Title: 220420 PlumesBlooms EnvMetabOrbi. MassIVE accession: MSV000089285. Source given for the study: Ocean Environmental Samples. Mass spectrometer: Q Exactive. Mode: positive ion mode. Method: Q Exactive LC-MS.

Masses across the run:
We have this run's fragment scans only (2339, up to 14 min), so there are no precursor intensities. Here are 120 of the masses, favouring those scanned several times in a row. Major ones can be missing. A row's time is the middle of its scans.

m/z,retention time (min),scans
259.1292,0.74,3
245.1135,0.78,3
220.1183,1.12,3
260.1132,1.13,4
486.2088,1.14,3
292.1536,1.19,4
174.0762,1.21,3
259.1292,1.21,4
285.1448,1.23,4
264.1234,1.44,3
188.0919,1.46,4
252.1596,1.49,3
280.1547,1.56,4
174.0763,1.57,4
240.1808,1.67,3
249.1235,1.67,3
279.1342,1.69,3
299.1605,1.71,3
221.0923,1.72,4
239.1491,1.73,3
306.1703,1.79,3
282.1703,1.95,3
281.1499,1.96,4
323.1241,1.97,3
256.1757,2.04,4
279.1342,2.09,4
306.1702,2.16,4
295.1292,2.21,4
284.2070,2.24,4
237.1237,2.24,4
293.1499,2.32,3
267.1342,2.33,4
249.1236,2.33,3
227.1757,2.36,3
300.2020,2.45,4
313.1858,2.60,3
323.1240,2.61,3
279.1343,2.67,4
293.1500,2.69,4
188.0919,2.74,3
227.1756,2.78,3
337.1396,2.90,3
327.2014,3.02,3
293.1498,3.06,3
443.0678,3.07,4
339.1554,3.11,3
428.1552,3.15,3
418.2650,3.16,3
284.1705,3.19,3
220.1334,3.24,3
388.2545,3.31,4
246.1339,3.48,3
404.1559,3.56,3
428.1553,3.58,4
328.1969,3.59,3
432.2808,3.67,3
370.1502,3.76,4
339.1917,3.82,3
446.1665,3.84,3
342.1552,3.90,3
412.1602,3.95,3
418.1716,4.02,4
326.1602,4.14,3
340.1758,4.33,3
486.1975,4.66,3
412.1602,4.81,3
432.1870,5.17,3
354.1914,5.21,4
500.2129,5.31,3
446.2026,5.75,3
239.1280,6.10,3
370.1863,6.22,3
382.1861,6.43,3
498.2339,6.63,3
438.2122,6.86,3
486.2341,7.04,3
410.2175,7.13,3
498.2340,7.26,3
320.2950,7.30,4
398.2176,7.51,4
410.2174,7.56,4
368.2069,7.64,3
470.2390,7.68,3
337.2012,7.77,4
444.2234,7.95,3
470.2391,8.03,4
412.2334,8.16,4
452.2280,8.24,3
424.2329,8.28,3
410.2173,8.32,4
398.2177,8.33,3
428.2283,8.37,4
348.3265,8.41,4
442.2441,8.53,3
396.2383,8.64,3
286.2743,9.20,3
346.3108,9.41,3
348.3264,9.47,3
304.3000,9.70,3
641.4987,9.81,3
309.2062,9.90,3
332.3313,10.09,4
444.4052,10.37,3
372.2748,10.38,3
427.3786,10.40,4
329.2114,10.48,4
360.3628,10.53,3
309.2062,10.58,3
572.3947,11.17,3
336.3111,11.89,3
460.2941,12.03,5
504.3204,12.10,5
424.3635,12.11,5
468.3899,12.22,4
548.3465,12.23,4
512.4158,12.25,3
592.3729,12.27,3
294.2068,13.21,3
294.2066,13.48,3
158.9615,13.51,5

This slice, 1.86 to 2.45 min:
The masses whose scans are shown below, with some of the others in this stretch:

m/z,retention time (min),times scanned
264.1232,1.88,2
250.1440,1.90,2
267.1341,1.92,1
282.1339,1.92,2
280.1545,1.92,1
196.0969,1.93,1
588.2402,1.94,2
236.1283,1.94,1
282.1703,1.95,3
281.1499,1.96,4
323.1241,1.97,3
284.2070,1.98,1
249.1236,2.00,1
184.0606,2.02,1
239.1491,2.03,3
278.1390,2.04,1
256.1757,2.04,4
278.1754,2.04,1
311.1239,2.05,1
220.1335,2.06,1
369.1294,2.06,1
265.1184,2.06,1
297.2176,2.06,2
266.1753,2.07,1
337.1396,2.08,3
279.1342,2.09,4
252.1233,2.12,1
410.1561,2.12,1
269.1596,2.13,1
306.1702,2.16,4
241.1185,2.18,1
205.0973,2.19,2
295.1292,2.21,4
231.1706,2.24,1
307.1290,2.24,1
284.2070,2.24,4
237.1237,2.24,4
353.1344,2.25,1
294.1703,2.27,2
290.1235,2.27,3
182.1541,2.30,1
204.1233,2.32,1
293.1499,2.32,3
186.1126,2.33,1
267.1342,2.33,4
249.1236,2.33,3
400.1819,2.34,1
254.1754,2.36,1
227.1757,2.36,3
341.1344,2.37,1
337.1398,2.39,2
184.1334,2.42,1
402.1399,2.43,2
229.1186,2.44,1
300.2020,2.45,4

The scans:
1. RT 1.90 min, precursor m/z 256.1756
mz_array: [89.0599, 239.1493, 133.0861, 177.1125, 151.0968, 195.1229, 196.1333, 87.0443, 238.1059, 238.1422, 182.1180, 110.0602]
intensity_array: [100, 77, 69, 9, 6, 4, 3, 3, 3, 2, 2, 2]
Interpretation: [M+NH4]+ of C10H22O6: pentaethylene glycol, OCCOCCOCCOCCOCCO. Class: Organooxygen compounds.
Possible structures for C10H22O6 [M+NH4]+ (probability):
pentaethylene glycol, OCCOCCOCCOCCOCCO (91%)
something else (9%)
Peak formulas, by exact mass:
89.0599 C4H9O2+ (piece *CCOCCO)
133.0861 C6H13O3+ (piece *CCOCCOCCO)
151.0968 C6H15O4+ (piece *OCCOCCOCCO)
177.1125 C8H17O4+ (piece *CCOCCOCCOCCO)
195.1229 C8H19O5+ (piece *OCCOCCOCCOCCO)
239.1493 C10H23O6+ (NH3 lost)

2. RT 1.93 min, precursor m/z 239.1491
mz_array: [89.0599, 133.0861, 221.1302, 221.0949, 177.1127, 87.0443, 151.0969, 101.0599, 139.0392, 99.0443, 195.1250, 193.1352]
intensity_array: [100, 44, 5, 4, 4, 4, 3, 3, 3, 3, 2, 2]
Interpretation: Comes out with scan 1, and together they fit one molecule, C10H22O6, as [M+NH4]+ there and [M+H]+ here. Likely pentaethylene glycol, OCCOCCOCCOCCOCCO (C10H22O6, [M+H]+).
Possible structures for C10H22O6 [M+H]+ (probability):
pentaethylene glycol, OCCOCCOCCOCCOCCO (83%)
something else (17%)
Peak formulas, by exact mass:
89.0599 C4H9O2+ (piece *CCOCCO)
133.0861 C6H13O3+ (piece *CCOCCOCCO)

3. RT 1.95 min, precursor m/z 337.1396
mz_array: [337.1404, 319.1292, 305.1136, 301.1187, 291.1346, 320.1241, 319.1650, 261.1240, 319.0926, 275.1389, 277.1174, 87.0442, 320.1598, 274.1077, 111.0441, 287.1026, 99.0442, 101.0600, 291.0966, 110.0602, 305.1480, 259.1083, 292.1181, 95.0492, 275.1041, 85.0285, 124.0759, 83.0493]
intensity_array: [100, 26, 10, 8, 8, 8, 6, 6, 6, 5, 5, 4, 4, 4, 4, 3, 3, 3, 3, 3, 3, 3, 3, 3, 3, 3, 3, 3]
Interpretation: Composition C16H21N2O6+; not identified further.
Peak formulas, by exact mass:
83.0493 C5H7O+
85.0285 C4H5O2+
87.0442 C4H7O2+
95.0492 C6H7O+
99.0442 C5H7O2+
101.0600 C5H9O2+
110.0602 C6H8NO+
111.0441 C6H7O2+
124.0759 C7H10NO+
259.1083 C14H15N2O3+ (C2H6O3 lost)
261.1240 C14H17N2O3+ (C2H4O3 lost)
274.1077 C15H16NO4+ (CH5NO2 lost)
275.1389 C15H19N2O3+ (CH2O3 lost)
287.1026 C15H15N2O4+
291.1346 C15H19N2O4+ (CH2O2 lost)
292.1181 C15H18NO5+ (CH3NO lost)
301.1187 C16H17N2O4+ (2 H2O lost)
305.1136 C15H17N2O5+ (CH4O lost)
319.1292 C16H19N2O5+ (H2O lost)
337.1404 precursor

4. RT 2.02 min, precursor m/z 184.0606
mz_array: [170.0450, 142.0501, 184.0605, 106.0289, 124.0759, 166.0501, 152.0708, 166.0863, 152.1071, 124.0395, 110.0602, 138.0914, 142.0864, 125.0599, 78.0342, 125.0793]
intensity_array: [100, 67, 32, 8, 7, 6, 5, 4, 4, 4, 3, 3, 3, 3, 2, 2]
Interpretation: Composition C8H10NO4+; not identified further.
Peak formulas, by exact mass:
106.0289 C6H4NO+ (C2H6O3 lost)
142.0501 C6H8NO3+ (C2H2O lost)
166.0501 C8H8NO3+ (H2O lost)
170.0450 C7H8NO4+ (CH2 lost)
184.0605 precursor

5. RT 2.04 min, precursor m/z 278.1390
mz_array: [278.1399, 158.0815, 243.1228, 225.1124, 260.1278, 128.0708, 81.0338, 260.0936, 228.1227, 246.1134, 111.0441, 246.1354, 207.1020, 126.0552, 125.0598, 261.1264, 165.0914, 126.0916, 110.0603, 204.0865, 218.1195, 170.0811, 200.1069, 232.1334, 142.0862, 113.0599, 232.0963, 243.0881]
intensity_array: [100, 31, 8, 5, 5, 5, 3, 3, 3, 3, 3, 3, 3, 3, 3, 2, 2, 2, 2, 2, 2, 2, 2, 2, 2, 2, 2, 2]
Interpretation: Composition C15H20NO4+; not identified further.
Peak formulas, by exact mass:
81.0338 C5H5O+
110.0603 C6H8NO+
111.0441 C6H7O2+
113.0599 C6H9O2+
125.0598 C7H9O2+
126.0552 C6H8NO2+
126.0916 C7H12NO+
128.0708 C6H10NO2+
142.0862 C7H12NO2+
158.0815 C7H12NO3+
165.0914 C10H13O2+
170.0811 C8H12NO3+
200.1069 C13H14NO+ (C2H6O3 lost)
207.1020 C12H15O3+ (C3H5NO lost)
225.1124 C12H17O4+ (C3H3N lost)
228.1227 C11H18NO4+ (C4H2 lost)
232.0963 C13H14NO3+ (C2H6O lost)
232.1334 C14H18NO2+ (CH2O2 lost)
246.1134 C14H16NO3+ (CH4O lost)
260.1278 C15H18NO3+ (H2O lost)
278.1399 precursor

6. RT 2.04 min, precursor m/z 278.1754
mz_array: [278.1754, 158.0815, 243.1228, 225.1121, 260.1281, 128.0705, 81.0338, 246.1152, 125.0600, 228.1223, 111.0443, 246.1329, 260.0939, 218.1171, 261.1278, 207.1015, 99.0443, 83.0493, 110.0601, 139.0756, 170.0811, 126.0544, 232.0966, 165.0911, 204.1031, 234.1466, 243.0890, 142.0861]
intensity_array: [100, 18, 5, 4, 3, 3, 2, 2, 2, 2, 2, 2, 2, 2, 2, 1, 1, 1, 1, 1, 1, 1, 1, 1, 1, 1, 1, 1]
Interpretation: Tentative composition C16H24NO3+.
Peak formulas, by exact mass:
81.0338 C5H5O+
83.0493 C5H7O+
99.0443 C5H7O2+
110.0601 C6H8NO+
111.0443 C6H7O2+
125.0600 C7H9O2+
126.0544 C6H8NO2+
128.0705 C6H10NO2+
139.0756 C8H11O2+
142.0861 C7H12NO2+
158.0815 C7H12NO3+
165.0911 C10H13O2+
170.0811 C8H12NO3+
207.1015 C12H15O3+ (C4H9N lost)
218.1171 C13H16NO2+ (C3H8O lost)
278.1754 precursor

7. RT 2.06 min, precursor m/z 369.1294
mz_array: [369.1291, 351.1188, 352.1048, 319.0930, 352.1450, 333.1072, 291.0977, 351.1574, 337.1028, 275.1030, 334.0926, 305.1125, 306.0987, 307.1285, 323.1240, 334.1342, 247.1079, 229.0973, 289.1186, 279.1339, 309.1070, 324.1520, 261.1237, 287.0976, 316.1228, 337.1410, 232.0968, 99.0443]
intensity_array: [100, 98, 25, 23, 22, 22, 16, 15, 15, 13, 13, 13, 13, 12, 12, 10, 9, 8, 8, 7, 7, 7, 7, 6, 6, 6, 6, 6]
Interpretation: Composition C16H21N2O8+; not identified further.
Peak formulas, by exact mass:
99.0443 C5H7O2+
229.0973 C13H13N2O2+
232.0968 C13H14NO3+
247.1079 C13H15N2O3+
261.1237 C14H17N2O3+
275.1030 C14H15N2O4+ (C2H6O4 lost)
279.1339 C14H19N2O4+ (C2H2O4 lost)
289.1186 C15H17N2O4+ (CH4O4 lost)
291.0977 C14H15N2O5+ (C2H6O3 lost)
305.1125 C15H17N2O5+ (CH2O2 + H2O lost)
307.1285 C15H19N2O5+ (CH2O3 lost)
319.0930 C15H15N2O6+
323.1240 C15H19N2O6+ (CH2O2 lost)
334.0926 C16H16NO7+ (H2O + NH3 lost)
337.1028 C15H17N2O7+ (CH4O lost)
351.1188 C16H19N2O7+ (H2O lost)
369.1291 precursor

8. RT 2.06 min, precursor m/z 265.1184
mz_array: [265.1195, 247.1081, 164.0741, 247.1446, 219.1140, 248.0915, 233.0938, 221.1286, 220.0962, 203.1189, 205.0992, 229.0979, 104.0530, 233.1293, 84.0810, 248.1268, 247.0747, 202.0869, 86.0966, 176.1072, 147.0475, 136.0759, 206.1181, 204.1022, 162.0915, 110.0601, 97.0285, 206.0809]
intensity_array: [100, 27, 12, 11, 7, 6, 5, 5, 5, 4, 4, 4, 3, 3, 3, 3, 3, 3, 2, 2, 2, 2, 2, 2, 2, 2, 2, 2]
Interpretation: Composition C13H17N2O4+; not identified further.
Peak formulas, by exact mass:
84.0810 C5H10N+
86.0966 C5H12N+
97.0285 C5H5O2+
110.0601 C6H8NO+
136.0759 C8H10NO+
162.0915 C10H12NO+
176.1072 C11H14NO+ (C2H3NO3 lost)
202.0869 C12H12NO2+ (CH5NO2 lost)
203.1189 C12H15N2O+ (CH2O3 lost)
204.1022 C12H14NO2+ (CH3NO2 lost)
206.0809 C11H12NO3+ (C2H5NO lost)
206.1181 C12H16NO2+ (CHNO2 lost)
219.1140 C12H15N2O2+ (CH2O2 lost)
220.0962 C12H14NO3+ (CH3NO lost)
221.1286 C12H17N2O2+ (CO2 lost)
229.0979 C13H13N2O2+ (2 H2O lost)
247.1081 C13H15N2O3+ (H2O lost)
248.0915 C13H14NO4+ (NH3 lost)
265.1195 precursor

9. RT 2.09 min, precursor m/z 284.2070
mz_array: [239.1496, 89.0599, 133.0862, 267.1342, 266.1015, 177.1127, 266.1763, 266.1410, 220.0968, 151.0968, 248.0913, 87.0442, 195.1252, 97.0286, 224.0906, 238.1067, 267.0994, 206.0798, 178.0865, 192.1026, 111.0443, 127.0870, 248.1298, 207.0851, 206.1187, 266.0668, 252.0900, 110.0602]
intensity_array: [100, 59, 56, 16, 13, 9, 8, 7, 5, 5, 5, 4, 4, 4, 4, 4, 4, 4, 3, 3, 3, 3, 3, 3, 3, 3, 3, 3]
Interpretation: C12H30NO6+; most likely C12H26O6 as [M+NH4]+. No structure assigned. Class: Organooxygen compounds.
Possible structures for C12H26O6 [M+NH4]+ (probability):
3,6,9,12,15-Pentaoxaheptadecan-1-ol, CCOCCOCCOCCOCCOCCO (41%)
something else (59%)
Peak formulas, by exact mass:
87.0442 C4H7O2+
89.0599 C4H9O2+
97.0286 C5H5O2+
133.0862 C6H13O3+
151.0968 C6H15O4+
239.1496 C10H23O6+ (C2H7N lost)

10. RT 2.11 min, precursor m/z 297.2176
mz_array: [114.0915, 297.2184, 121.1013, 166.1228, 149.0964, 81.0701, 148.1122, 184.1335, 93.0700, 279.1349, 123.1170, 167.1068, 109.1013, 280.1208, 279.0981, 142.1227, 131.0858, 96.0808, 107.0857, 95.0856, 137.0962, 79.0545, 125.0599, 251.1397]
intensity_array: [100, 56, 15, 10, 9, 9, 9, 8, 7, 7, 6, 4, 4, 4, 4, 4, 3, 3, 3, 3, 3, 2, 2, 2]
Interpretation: Best formula C16H28N2O3 as [M+H]+; not identified further.
Peak formulas, by exact mass:
81.0701 C6H9+
93.0700 C7H9+
114.0915 C6H12NO+
121.1013 C9H13+
123.1170 C9H15+
148.1122 C10H14N+
149.0964 C10H13O+
166.1228 C10H16NO+
184.1335 C10H18NO2+
297.2184 precursor

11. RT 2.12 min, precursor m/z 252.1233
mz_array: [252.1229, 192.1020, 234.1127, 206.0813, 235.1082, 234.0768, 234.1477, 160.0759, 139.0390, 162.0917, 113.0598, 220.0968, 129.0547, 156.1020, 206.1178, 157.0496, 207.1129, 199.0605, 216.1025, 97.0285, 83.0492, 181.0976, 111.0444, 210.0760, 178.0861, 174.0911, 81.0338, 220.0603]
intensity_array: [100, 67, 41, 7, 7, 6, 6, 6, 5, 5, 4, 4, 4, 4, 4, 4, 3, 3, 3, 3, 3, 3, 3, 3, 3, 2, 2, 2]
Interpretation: Composition C13H18NO4+; not identified further.
Peak formulas, by exact mass:
83.0492 C5H7O+
97.0285 C5H5O2+
113.0598 C6H9O2+
129.0547 C6H9O3+
139.0390 C7H7O3+
156.1020 C8H14NO2+ (C5H4O2 lost)
157.0496 C7H9O4+ (C6H9N lost)
160.0759 C10H10NO+ (C3H8O3 lost)
162.0917 C10H12NO+ (C3H6O3 lost)
192.1020 C11H14NO2+ (C2H4O2 lost)
206.0813 C11H12NO3+ (C2H6O lost)
206.1178 C12H16NO2+ (CH2O2 lost)
216.1025 C13H14NO2+ (2 H2O lost)
220.0968 C12H14NO3+ (CH4O lost)
234.1127 C13H16NO3+ (H2O lost)
252.1229 precursor

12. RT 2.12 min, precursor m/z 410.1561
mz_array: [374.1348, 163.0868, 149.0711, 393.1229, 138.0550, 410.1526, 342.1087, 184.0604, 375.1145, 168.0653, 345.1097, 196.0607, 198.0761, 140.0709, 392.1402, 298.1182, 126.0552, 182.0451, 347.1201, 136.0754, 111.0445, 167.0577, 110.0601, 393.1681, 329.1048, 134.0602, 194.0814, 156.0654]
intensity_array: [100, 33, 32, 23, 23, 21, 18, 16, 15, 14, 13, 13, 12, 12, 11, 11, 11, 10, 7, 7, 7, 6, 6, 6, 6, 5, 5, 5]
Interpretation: Tentative composition C18H24N3O8+.
Peak formulas, by exact mass:
110.0601 C6H8NO+
111.0445 C6H7O2+
126.0552 C6H8NO2+
134.0602 C8H8NO+
136.0754 C8H10NO+
138.0550 C7H8NO2+
140.0709 C7H10NO2+
149.0711 C8H9N2O+
156.0654 C7H10NO3+
163.0868 C9H11N2O+
168.0653 C8H10NO3+
182.0451 C8H8NO4+
184.0604 C8H10NO4+
194.0814 C10H12NO3+
196.0607 C9H10NO4+
198.0761 C9H12NO4+
298.1182 C16H16N3O3+
342.1087 C17H16N3O5+
374.1348 C18H20N3O6+ (2 H2O lost)
410.1526 precursor

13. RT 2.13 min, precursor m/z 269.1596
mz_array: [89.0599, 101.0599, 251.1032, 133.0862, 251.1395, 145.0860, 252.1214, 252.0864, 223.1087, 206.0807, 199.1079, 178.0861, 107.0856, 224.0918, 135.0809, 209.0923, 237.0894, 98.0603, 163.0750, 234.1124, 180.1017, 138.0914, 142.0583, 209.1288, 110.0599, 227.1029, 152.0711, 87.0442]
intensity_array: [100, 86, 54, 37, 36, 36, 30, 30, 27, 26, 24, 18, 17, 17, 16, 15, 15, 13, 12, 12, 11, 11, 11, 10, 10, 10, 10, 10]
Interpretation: Low-mass fragments fit 152.0711 C8H10NO2+, 138.0914 C8H12NO+, 133.0862 C6H13O3+, 110.0599 C6H8NO+, 98.0603 C5H8NO+, 89.0599 C4H9O2+. Commonly read as 133.0862 (polyethylene glycol unit), 89.0599 (polyethylene glycol unit), though other structures fit. No confident formula. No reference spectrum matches.

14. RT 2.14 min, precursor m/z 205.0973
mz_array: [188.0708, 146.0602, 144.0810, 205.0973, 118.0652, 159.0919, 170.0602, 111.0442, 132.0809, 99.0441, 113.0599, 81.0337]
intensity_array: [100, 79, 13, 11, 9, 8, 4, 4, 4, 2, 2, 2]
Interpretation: Tryptophan, C11H12N2O2, [M+H]+, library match (level 2). SMILES NC(Cc1c[nH]c2ccccc12)C(=O)O Ambiguous: O=C(O)CNCc1c[nH]c2ccccc12 fits too.
Peak formulas, by exact mass:
118.0652 C8H8N+ (C3H5NO2 lost)
132.0809 C9H10N+ (C2H3NO2 lost)
144.0810 C10H10N+ (CH3NO2 lost)
146.0602 C9H8NO+ (C2H5NO lost)
159.0919 C10H11N2+ (CH2O2 lost)
170.0602 C11H8NO+ (H2O + NH3 lost)
188.0708 C11H10NO2+ (NH3 lost)
205.0973 precursor

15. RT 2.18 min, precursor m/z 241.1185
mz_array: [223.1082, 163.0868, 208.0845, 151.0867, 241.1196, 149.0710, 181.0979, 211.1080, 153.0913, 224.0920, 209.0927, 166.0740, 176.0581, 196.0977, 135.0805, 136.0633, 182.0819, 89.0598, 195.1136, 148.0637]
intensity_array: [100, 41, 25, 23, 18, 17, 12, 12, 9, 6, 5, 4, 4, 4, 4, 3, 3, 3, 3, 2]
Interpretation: C11H17N2O4+; most likely C11H16N2O4 as [M+H]+. No structure assigned. Class: Benzene and substituted derivatives.
Peak formulas, by exact mass:
149.0710 C8H9N2O+ (C3H8O3 lost)
151.0867 C8H11N2O+ (C3H6O3 lost)
153.0913 C9H13O2+ (C2H4N2O2 lost)
163.0868 C9H11N2O+ (C2H6O3 lost)
181.0979 C9H13N2O2+ (C2H4O2 lost)
208.0845 C10H12N2O3+•
209.0927 C10H13N2O3+ (CH4O lost)
211.1080 C10H15N2O3+ (CH2O lost)
223.1082 C11H15N2O3+ (H2O lost)
224.0920 C11H14NO4+ (NH3 lost)
241.1196 precursor

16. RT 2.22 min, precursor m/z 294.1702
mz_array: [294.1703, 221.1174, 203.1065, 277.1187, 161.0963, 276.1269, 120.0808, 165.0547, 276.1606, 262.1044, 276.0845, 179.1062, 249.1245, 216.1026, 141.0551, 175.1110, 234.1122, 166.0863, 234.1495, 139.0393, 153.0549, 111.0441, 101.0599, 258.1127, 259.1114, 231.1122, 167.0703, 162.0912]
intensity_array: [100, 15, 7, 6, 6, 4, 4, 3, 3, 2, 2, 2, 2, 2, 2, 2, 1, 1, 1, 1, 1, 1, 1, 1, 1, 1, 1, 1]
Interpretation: Composition C16H24NO4+; not identified further.
Peak formulas, by exact mass:
101.0599 C5H9O2+
111.0441 C6H7O2+
120.0808 C8H10N+
139.0393 C7H7O3+
141.0551 C7H9O3+
153.0549 C8H9O3+
161.0963 C11H13O+
162.0912 C10H12NO+
165.0547 C9H9O3+
166.0863 C9H12NO2+
167.0703 C9H11O3+
175.1110 C12H15O+
179.1062 C11H15O2+
203.1065 C13H15O2+ (C3H9NO2 lost)
216.1026 C13H14NO2+
221.1174 C13H17O3+ (C3H7NO lost)
234.1122 C13H16NO3+ (C3H8O lost)
234.1495 C14H20NO2+ (C2H4O2 lost)
276.1606 C16H22NO3+ (H2O lost)
294.1703 precursor

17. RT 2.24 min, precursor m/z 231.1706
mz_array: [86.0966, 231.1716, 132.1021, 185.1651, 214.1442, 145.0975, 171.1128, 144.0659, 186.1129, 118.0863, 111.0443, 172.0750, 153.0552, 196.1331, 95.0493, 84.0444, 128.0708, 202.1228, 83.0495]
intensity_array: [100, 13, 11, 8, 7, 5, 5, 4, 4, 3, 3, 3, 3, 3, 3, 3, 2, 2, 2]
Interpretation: C11H23N2O3+; most likely C11H22N2O3 as [M+H]+. No structure assigned.
Peak formulas, by exact mass:
86.0966 C5H12N+
132.1021 C6H14NO2+ (C5H9NO lost)
144.0659 C6H10NO3+ (C5H13N lost)
145.0975 C6H13N2O2+ (C5H10O lost)
171.1128 C8H15N2O2+ (C3H8O lost)
185.1651 C10H21N2O+ (CH2O2 lost)
186.1129 C9H16NO3+ (C2H7N lost)
214.1442 C11H20NO3+ (NH3 lost)
231.1716 precursor

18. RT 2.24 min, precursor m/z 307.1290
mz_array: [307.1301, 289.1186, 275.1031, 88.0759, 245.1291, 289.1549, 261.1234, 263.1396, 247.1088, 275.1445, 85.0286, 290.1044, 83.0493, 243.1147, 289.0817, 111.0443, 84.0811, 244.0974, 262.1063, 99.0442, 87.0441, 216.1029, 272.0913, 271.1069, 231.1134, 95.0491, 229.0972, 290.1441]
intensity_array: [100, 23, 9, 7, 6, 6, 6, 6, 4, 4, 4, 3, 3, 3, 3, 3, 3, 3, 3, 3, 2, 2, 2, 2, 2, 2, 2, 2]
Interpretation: Composition C15H19N2O5+; not identified further.
Peak formulas, by exact mass:
83.0493 C5H7O+
84.0811 C5H10N+
85.0286 C4H5O2+
87.0441 C4H7O2+
88.0759 C4H10NO+
95.0491 C6H7O+
99.0442 C5H7O2+
111.0443 C6H7O2+
216.1029 C13H14NO2+ (C2H5NO3 lost)
229.0972 C13H13N2O2+ (C2H6O3 lost)
231.1134 C13H15N2O2+ (C2H4O3 lost)
244.0974 C14H14NO3+ (CH5NO2 lost)
245.1291 C14H17N2O2+ (CH2O3 lost)
247.1088 C13H15N2O3+ (C2H4O2 lost)
261.1234 C14H17N2O3+ (CH2O2 lost)
263.1396 C14H19N2O3+ (CO2 lost)
272.0913 C15H14NO4+ (H2O + NH3 lost)
275.1031 C14H15N2O4+ (CH4O lost)
289.1186 C15H17N2O4+ (H2O lost)
307.1301 precursor

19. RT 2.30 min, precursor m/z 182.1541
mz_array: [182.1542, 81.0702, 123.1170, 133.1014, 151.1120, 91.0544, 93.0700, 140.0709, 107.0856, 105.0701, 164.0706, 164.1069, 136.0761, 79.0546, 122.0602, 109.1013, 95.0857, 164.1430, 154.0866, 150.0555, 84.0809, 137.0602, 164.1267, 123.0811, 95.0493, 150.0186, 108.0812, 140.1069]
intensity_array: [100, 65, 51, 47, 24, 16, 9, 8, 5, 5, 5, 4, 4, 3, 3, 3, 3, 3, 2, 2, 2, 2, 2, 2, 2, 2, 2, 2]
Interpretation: Composition C11H20NO+; not identified further.
Peak formulas, by exact mass:
79.0546 C6H7+
81.0702 C6H9+
91.0544 C7H7+
93.0700 C7H9+ (C4H11NO lost)
95.0857 C7H11+ (C4H9NO lost)
105.0701 C8H9+
107.0856 C8H11+ (C3H9NO lost)
109.1013 C8H13+ (C3H7NO lost)
123.1170 C9H15+ (C2H5NO lost)
133.1014 C10H13+
151.1120 C10H15O+ (CH5N lost)
164.1430 C11H18N+ (H2O lost)
182.1542 precursor

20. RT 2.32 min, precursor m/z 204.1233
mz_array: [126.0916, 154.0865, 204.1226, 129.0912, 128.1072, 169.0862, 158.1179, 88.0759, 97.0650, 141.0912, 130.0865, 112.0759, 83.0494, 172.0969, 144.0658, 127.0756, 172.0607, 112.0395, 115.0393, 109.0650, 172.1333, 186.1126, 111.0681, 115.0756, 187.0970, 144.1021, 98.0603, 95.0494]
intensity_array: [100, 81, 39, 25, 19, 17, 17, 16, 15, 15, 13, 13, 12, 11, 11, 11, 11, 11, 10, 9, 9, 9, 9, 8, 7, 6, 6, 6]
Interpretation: Composition C9H18NO4+; not identified further.
Peak formulas, by exact mass:
83.0494 C5H7O+
88.0759 C4H10NO+
95.0494 C6H7O+
97.0650 C6H9O+
98.0603 C5H8NO+
109.0650 C7H9O+
112.0395 C5H6NO2+
112.0759 C6H10NO+ (C3H8O3 lost)
115.0393 C5H7O3+ (C4H11NO lost)
115.0756 C6H11O2+ (C3H7NO2 lost)
126.0916 C7H12NO+ (C2H6O3 lost)
127.0756 C7H11O2+ (C2H7NO2 lost)
128.1072 C7H14NO+ (C2H4O3 lost)
129.0912 C7H13O2+ (C2H5NO2 lost)
130.0865 C6H12NO2+ (C3H6O2 lost)
141.0912 C8H13O2+ (CH5NO2 lost)
144.0658 C6H10NO3+ (C3H8O lost)
144.1021 C7H14NO2+ (C2H4O2 lost)
154.0865 C8H12NO2+
158.1179 C8H16NO2+ (CH2O2 lost)
169.0862 C9H13O3+ (H2O + NH3 lost)
172.0969 C8H14NO3+ (CH4O lost)
186.1126 C9H16NO3+ (H2O lost)
187.0970 C9H15O4+ (NH3 lost)
204.1226 precursor

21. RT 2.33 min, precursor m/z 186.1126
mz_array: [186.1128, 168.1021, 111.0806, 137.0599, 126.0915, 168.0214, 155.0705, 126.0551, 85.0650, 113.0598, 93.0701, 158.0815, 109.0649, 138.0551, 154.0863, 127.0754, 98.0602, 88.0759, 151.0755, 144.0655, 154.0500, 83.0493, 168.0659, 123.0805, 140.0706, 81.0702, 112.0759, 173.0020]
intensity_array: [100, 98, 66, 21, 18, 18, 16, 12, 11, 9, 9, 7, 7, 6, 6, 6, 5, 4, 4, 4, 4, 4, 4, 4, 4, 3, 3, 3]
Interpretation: Composition C9H16NO3+; not identified further.
Peak formulas, by exact mass:
83.0493 C5H7O+
85.0650 C5H9O+
88.0759 C4H10NO+ (C5H6O2 lost)
93.0701 C7H9+ (C2H7NO3 lost)
98.0602 C5H8NO+ (C4H8O2 lost)
109.0649 C7H9O+ (C2H7NO2 lost)
111.0806 C7H11O+ (C2H5NO2 lost)
113.0598 C6H9O2+ (C3H7NO lost)
126.0551 C6H8NO2+ (C3H8O lost)
126.0915 C7H12NO+ (C2H4O2 lost)
127.0754 C7H11O2+ (C2H5NO lost)
137.0599 C8H9O2+
138.0551 C7H8NO2+
144.0655 C6H10NO3+ (C3H6 lost)
151.0755 C9H11O2+ (H2O + NH3 lost)
154.0863 C8H12NO2+ (CH4O lost)
155.0705 C8H11O3+ (CH5N lost)
158.0815 C7H12NO3+ (C2H4 lost)
168.1021 C9H14NO2+ (H2O lost)
186.1128 precursor

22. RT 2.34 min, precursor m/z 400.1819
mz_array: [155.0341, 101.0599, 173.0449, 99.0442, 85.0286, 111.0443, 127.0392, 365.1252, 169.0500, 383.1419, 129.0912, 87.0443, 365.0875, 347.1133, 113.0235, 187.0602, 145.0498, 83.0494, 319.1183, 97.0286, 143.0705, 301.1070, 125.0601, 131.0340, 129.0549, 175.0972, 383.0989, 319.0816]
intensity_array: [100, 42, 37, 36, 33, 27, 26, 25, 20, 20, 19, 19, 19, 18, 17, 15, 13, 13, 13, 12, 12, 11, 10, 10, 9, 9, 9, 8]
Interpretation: C15H30NO11+; most likely C15H26O11 as [M+NH4]+. No structure assigned. Class: Organooxygen compounds.
Peak formulas, by exact mass:
83.0494 C5H7O+
85.0286 C4H5O2+
87.0443 C4H7O2+
97.0286 C5H5O2+
99.0442 C5H7O2+
101.0599 C5H9O2+
111.0443 C6H7O2+
113.0235 C5H5O3+
125.0601 C7H9O2+
127.0392 C6H7O3+
129.0549 C6H9O3+
129.0912 C7H13O2+
131.0340 C5H7O4+
143.0705 C7H11O3+
145.0498 C6H9O4+
155.0341 C7H7O4+
169.0500 C8H9O4+
173.0449 C7H9O5+
175.0972 C8H15O4+
187.0602 C8H11O5+

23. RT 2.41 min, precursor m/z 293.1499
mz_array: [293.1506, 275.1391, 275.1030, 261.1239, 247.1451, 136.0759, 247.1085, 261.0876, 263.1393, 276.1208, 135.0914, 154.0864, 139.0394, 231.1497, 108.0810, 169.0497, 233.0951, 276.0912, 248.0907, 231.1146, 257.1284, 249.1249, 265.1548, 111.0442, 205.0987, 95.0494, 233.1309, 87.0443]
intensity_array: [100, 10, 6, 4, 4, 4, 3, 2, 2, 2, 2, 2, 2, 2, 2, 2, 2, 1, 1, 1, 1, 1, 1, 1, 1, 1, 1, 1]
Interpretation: Composition C15H21N2O4+; not identified further.
Peak formulas, by exact mass:
87.0443 C4H7O2+
95.0494 C6H7O+
108.0810 C7H10N+
111.0442 C6H7O2+
135.0914 C8H11N2+
136.0759 C8H10NO+
139.0394 C7H7O3+
154.0864 C8H12NO2+
169.0497 C8H9O4+
231.1497 C14H19N2O+ (CH2O3 lost)
247.1085 C13H15N2O3+ (C2H6O lost)
247.1451 C14H19N2O2+ (CH2O2 lost)
257.1284 C15H17N2O2+ (2 H2O lost)
261.1239 C14H17N2O3+ (CH4O lost)
263.1393 C14H19N2O3+ (CH2O lost)
265.1548 C14H21N2O3+ (CO lost)
275.1391 C15H19N2O3+ (H2O lost)
293.1506 precursor

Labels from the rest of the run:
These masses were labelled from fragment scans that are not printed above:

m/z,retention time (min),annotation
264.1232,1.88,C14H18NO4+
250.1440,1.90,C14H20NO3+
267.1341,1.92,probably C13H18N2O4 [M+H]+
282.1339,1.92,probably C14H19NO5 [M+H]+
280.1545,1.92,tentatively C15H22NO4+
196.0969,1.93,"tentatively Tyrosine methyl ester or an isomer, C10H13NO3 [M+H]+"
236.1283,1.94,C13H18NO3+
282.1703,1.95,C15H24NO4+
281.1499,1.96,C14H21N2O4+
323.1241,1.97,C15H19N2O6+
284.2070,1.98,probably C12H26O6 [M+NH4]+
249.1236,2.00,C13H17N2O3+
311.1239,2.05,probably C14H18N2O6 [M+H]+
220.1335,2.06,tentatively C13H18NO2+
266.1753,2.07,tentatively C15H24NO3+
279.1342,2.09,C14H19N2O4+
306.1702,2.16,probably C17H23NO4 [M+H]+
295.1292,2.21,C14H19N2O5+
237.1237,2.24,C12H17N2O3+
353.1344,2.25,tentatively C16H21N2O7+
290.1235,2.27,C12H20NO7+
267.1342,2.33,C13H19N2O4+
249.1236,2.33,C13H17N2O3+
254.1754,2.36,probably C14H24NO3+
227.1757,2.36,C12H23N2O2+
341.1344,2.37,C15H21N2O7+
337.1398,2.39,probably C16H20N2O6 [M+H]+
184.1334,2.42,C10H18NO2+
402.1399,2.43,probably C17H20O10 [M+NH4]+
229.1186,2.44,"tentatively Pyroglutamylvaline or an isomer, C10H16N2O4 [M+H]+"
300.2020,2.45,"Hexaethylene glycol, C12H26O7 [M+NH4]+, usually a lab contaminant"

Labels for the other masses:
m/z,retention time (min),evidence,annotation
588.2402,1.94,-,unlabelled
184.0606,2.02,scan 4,C8H10NO4+
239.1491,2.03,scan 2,"likely pentaethylene glycol, C10H22O6 [M+H]+, usually a lab contaminant"
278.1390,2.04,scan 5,C15H20NO4+
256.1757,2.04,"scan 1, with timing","probably [M+NH4]+ of the molecule that gives 239.1491 (likely pentaethylene glycol), usually a lab contaminant"
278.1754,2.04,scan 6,tentatively C16H24NO3+
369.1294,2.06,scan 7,C16H21N2O8+
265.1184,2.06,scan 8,C13H17N2O4+
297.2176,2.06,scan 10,probably C16H28N2O3 [M+H]+
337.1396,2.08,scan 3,C16H21N2O6+
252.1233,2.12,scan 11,C13H18NO4+
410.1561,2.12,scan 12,tentatively C18H24N3O8+
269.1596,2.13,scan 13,unlabelled
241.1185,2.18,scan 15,probably C11H16N2O4 [M+H]+
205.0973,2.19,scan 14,"putatively Tryptophan or an isomer, C11H12N2O2 [M+H]+"
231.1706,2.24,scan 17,probably C11H22N2O3 [M+H]+
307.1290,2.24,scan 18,C15H19N2O5+
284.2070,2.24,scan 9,probably C12H26O6 [M+NH4]+
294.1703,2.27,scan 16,C16H24NO4+
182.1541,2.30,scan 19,C11H20NO+
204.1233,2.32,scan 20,C9H18NO4+
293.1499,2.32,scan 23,C15H21N2O4+
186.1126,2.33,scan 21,C9H16NO3+
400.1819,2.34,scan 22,probably C15H26O11 [M+NH4]+

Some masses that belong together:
- At 2.03 min, 2 masses probably come from one molecule, likely pentaethylene glycol (C10H22O6), usually a lab contaminant: 239.1491 [M+H]+ and 256.1757 [M+NH4]+.